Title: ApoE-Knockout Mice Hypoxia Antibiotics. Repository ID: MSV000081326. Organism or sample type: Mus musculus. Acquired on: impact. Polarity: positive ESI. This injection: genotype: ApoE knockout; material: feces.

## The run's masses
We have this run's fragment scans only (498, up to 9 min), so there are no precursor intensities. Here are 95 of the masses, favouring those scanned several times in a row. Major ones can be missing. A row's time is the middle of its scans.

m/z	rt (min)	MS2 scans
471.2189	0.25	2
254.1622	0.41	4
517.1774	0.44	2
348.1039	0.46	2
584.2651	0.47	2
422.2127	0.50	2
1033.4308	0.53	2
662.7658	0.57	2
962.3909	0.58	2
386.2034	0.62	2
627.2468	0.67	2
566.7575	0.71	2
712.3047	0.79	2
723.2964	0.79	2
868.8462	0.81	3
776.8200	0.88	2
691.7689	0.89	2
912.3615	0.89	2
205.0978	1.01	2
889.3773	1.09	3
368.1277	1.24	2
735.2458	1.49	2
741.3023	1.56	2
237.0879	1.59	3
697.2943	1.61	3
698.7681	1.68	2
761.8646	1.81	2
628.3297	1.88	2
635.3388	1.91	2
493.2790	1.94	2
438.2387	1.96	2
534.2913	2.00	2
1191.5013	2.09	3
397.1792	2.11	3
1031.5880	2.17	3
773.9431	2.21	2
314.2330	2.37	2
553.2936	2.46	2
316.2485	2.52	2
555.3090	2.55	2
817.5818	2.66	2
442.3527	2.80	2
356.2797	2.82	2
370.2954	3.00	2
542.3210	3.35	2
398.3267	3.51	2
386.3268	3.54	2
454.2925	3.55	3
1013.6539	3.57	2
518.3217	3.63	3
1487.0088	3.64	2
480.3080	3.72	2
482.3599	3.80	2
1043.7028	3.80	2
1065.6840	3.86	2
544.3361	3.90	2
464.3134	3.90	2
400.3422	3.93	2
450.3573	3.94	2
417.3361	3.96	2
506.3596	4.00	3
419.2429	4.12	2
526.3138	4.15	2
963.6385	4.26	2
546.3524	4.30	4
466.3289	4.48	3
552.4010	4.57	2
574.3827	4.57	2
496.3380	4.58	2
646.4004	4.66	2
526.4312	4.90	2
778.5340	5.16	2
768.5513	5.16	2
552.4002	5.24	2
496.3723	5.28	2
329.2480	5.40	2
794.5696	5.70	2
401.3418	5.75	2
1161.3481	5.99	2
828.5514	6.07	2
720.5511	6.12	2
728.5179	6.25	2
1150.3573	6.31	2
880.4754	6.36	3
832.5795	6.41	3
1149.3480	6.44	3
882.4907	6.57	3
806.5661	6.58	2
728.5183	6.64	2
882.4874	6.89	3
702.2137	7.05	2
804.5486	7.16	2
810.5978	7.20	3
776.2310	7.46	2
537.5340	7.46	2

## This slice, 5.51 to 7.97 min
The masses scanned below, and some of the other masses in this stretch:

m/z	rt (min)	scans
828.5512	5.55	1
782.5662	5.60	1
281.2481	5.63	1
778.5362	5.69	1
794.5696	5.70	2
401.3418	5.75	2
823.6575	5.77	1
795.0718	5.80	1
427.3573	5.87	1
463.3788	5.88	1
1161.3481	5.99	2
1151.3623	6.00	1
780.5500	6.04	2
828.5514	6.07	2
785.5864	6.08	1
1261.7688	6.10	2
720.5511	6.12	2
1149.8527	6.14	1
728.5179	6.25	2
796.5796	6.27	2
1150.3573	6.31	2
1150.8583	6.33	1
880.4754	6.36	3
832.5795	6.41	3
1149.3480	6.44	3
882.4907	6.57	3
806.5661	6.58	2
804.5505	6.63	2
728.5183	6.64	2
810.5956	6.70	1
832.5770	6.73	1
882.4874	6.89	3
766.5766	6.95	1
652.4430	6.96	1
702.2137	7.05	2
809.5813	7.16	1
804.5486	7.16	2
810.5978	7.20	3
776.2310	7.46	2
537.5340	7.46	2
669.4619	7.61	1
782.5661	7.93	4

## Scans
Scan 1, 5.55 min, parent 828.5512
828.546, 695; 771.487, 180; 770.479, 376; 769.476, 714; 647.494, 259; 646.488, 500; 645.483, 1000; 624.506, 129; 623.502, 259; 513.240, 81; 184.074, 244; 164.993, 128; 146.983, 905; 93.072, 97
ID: The ion is C46H80NNaO8P+. Class: Glycerophospholipids.
Assigned peaks: 146.983 C2H5NaO4P+; 164.993 C2H7NaO5P+; 513.240 C27H39NaO6P+; 769.476 C43H71NaO8P+ loss of C3H9N; 828.546 C46H80NNaO8P+ (precursor)

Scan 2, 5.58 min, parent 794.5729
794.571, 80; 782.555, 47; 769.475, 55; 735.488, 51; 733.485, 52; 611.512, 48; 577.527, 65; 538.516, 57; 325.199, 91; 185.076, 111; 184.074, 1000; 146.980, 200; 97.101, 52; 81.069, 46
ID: Ion formula probably C45H81NO8P+.
Assigned peaks: 81.069 C6H9+; 97.101 C7H13+; 184.074 C5H15NO4P+; 538.516 C34H68NO3+; 794.571 C45H81NO8P+ (precursor)

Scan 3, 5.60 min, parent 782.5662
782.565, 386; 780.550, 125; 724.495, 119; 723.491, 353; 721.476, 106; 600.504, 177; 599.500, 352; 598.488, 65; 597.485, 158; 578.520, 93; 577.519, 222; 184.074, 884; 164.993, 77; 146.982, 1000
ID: Ion C42H82NNaO8P+, likely [M+Na]+ of C42H82NO8P; structure open. Class: Glycerophospholipids.
Assigned peaks: 146.982 C2H5NaO4P+; 164.993 C2H7NaO5P+; 723.491 C39H73NaO8P+ loss of C3H9N; 782.565 C42H82NNaO8P+ (precursor)

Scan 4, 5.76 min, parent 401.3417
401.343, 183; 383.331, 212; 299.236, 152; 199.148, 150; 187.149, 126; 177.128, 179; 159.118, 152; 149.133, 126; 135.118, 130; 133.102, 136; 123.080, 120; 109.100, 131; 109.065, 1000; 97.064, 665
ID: The ion is C27H45O2+. Class: Steroids and steroid derivatives.
Ranked candidates: 0.05 3-oxocholest-4-en-26-ol, CC(CO)CCCC(C)C1CCC2C3CCC4=CC(=O)CCC4(C)C3CCC12C as [M+H]+; 0.04 25-epoxycholesterol, CC(CCC1OC1(C)C)C1CCC2C3CC=C4CC(O)CCC4(C)C3CCC12C as [M+H]+; 0.03 cholest-5-ene-3beta,7alpha,26-triol, CC(CO)CCCC(C)C1CCC2C3C(O)C=C4CC(O)CCC4(C)C3CCC12C as [M+H-H2O]+; 0.03 7-alpha-hydroxy-4-cholesten-3-one, CC(C)CCCC(C)C1CCC2C3C(O)CC4=CC(=O)CCC4(C)C3CCC12C as [M+H]+; 0.85 other
Assigned peaks: 109.065 C7H9O+; 123.080 C8H11O+; 133.102 C10H13+; 149.133 C11H17+; 177.128 C12H17O+; 199.148 C15H19+; 299.236 C21H31O+; 383.331 C27H43O+ loss of H2O; 401.343 C27H45O2+ (precursor)

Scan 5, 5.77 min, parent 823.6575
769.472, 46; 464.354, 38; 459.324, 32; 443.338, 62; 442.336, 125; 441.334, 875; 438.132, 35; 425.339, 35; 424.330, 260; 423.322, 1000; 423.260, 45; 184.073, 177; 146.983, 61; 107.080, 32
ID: The ion is C54H88NaO4+. Class: Steroids and steroid derivatives.
Assigned peaks: 423.322 C27H44NaO2+; 424.330 C27H45NaO2+•

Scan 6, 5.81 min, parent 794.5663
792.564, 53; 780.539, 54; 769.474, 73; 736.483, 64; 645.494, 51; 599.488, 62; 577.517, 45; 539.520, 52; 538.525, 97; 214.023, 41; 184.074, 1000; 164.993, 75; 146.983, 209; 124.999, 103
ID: Ion C45H81NO8P+, likely [M+H]+ of C45H80NO8P; structure open. Class: Glycerophospholipids.
Assigned peaks: 124.999 C2H6O4P+; 184.074 C5H15NO4P+; 539.520 C38H67O+; 577.517 C37H69O4+

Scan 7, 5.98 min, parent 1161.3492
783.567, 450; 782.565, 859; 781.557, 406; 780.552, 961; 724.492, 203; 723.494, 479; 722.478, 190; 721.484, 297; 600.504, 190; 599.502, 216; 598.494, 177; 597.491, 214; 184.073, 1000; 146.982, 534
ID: Not annotated.

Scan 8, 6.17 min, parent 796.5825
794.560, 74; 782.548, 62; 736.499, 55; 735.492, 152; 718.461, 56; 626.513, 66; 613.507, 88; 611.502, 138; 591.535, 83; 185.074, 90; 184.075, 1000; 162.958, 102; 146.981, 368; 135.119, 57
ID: Ion C45H83NO8P+, likely [M+H]+ of C45H82NO8P; structure open. Class: Glycerophospholipids.
Assigned peaks: 184.075 C12H10NO+; 591.535 C38H71O4+

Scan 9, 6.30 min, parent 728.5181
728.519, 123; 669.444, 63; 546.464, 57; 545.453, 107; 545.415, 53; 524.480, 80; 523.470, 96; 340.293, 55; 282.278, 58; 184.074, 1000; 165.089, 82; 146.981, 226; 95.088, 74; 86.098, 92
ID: Ion formula probably C38H76NNaO8P+. Class: Glycerophospholipids.
Assigned peaks: 146.981 C2H5NaO4P+; 165.089 C8H14NaO2+; 282.278 C18H36NO+; 545.453 C33H62NaO4+; 669.444 C35H67NaO8P+ loss of C3H9N; 728.519 C38H76NNaO8P+ (precursor)

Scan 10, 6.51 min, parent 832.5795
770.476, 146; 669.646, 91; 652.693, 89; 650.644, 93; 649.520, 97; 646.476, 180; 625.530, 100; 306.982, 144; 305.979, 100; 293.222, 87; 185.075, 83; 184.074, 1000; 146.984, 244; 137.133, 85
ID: Ion C48H83NO8P+, likely [M+H]+ of C48H82NO8P; structure open. Class: Glycerophospholipids. This scan alone may not settle the call.
Assigned peaks: 137.133 C10H17+; 146.984 C4H4O4P+; 184.074 C5H15NO4P+; 625.530 C38H74O4P+; 646.476 C39H67O5P+•

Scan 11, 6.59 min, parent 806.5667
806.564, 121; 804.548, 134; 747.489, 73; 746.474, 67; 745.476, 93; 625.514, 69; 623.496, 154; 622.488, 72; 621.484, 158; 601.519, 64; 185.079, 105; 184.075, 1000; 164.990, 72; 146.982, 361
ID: Ion formula probably C46H81NO8P+. This scan alone may not settle the call.

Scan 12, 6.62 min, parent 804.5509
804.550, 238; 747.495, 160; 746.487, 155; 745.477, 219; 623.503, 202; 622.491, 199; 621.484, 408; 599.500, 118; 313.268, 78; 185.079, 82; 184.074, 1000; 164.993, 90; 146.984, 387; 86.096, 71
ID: Likely the lipid PC 38:7 (C46H78NO8P, [M+H]+). This scan alone may not settle the call.
Assigned peaks: 86.096 C5H12N+; 146.984 C4H4O4P+; 184.074 C5H15NO4P+; 599.500 C39H67O4+; 745.477 C43H70O8P+ loss of C3H9N; 746.487 C43H71O8P+•; 747.495 C43H72O8P+ loss of C3H7N; 804.550 C46H79NO8P+ (precursor)

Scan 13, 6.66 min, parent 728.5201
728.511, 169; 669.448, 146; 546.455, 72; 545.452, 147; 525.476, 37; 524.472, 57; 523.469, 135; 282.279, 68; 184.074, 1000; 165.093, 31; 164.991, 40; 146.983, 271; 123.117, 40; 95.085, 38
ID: Ion formula probably C38H76NNaO8P+. Class: Glycerophospholipids.
Assigned peaks: 123.117 C9H15+; 164.991 C2H7NaO5P+; 282.279 C18H36NO+; 545.452 C33H62NaO4+; 669.448 C35H67NaO8P+ loss of C3H9N

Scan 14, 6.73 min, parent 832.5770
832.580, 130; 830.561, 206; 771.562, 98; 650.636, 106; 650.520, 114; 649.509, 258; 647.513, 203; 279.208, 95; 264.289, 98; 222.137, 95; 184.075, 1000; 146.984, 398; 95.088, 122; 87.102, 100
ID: Ion formula probably C46H84NNaO8P+. Class: Glycerophospholipids. This ion alone may not settle the call.
Assigned peaks: 146.984 C4H4O4P+; 184.075 C12H10NO+; 832.580 C46H84NNaO8P+ (precursor)

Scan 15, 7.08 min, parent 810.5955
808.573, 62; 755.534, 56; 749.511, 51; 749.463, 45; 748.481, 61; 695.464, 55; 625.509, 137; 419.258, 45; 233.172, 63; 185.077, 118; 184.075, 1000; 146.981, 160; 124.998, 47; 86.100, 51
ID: Likely the lipid PC 38:4 (C46H84NO8P, [M+H]+).
Assigned peaks: 184.075 C12H10NO+; 625.509 C40H67NO4+•; 695.464 C39H68O8P+

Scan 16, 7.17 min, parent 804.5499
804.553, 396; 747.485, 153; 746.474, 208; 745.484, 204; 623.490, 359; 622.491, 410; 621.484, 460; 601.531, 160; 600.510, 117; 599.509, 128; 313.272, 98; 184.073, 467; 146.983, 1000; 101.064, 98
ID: The ion is C44H80NNaO8P+. Class: Glycerophospholipids.
Assigned peaks: 313.272 C19H37O3+; 622.491 C35H70NNaO4P+; 746.474 C40H70NNaO8P+ loss of C4H10; 747.485 C40H71NNaO8P+•; 804.553 C44H80NNaO8P+ (precursor)

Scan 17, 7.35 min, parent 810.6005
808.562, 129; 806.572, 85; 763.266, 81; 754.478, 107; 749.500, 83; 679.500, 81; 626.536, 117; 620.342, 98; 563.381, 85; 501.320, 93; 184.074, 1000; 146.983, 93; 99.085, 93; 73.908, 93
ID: Likely the lipid PC 38:4 (C46H84NO8P, [M+H]+).
Assigned peaks: 184.074 C5H15NO4P+

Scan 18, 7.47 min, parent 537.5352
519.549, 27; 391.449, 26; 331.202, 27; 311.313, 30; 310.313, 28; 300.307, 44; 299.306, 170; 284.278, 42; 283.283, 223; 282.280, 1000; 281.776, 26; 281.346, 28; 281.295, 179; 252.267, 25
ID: [M+H]+ of C34H68N2O2; a weak lead is N-[2-(hexadecanoylamino)ethyl]hexadecanamide, CCCCCCCCCCCCCCCC(=O)NCCNC(=O)CCCCCCCCCCCCCCC or something close to it. This scan alone may not settle the call.
Assigned peaks: 281.295 C18H37N2+; 282.280 C18H36NO+; 299.306 C18H39N2O+

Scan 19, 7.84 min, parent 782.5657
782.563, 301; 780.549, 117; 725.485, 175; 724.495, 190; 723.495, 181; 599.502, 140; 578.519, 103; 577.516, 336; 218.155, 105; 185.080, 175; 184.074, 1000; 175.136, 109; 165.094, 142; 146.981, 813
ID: Ion formula probably C42H82NNaO8P+. Class: Glycerophospholipids.
Assigned peaks: 146.981 C2H5NaO4P+; 175.136 C12H17N+•; 218.155 C14H20NO+; 723.495 C39H73NaO8P+ loss of C3H9N; 782.563 C42H82NNaO8P+ (precursor)

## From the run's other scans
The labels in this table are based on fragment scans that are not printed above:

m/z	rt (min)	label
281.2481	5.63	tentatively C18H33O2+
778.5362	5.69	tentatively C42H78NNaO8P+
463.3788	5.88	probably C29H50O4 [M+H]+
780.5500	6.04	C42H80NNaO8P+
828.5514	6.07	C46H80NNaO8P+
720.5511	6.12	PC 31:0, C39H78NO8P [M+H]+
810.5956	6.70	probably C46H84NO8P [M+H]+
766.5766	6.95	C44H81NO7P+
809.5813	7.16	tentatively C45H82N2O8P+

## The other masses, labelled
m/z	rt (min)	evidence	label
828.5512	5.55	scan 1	C46H80NNaO8P+
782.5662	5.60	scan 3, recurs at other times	probably C42H82NO8P [M+Na]+ (perhaps background, or a peak's tail)
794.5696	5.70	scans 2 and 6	probably C45H80NO8P [M+H]+
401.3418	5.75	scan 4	C27H45O2+
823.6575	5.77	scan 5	C54H88NaO4+
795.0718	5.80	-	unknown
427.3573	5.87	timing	probably [M+H-2H2O]+ of the molecule that gives 463.3788 (C29H50O4)
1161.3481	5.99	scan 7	unknown
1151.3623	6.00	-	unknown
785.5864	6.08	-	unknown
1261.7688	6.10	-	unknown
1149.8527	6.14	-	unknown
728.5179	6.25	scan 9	tentatively C38H76NNaO8P+
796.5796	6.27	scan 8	probably C45H82NO8P [M+H]+
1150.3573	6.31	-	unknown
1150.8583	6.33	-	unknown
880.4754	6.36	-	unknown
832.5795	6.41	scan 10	probably C48H82NO8P [M+H]+
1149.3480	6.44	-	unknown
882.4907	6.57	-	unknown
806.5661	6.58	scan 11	tentatively C46H81NO8P+
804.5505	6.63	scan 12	likely PC 38:7, C46H78NO8P [M+H]+
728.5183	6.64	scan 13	tentatively C38H76NNaO8P+
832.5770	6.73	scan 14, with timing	probably [M+Na]+ of the molecule that gives 810.5956 (C46H84NO8P)
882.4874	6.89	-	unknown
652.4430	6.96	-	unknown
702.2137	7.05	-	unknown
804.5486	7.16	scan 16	C44H80NNaO8P+
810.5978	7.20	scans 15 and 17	likely PC 38:4, C46H84NO8P [M+H]+
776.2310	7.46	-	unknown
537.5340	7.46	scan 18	tentatively N-[2-(hexadecanoylamino)ethyl]hexadecanamide or an isomer, C34H68N2O2 [M+H]+, usually a lab contaminant
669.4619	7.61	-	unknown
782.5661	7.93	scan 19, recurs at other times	tentatively C42H82NNaO8P+ (perhaps background, or a peak's tail)

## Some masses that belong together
- At 5.88 min, 2 masses probably come from one molecule, C29H50O4: 463.3788 [M+H]+ and 427.3573 [M+H-2H2O]+.
- At 6.70 min, 2 masses probably come from one molecule, C46H84NO8P: 810.5956 [M+H]+ and 832.5770 [M+Na]+.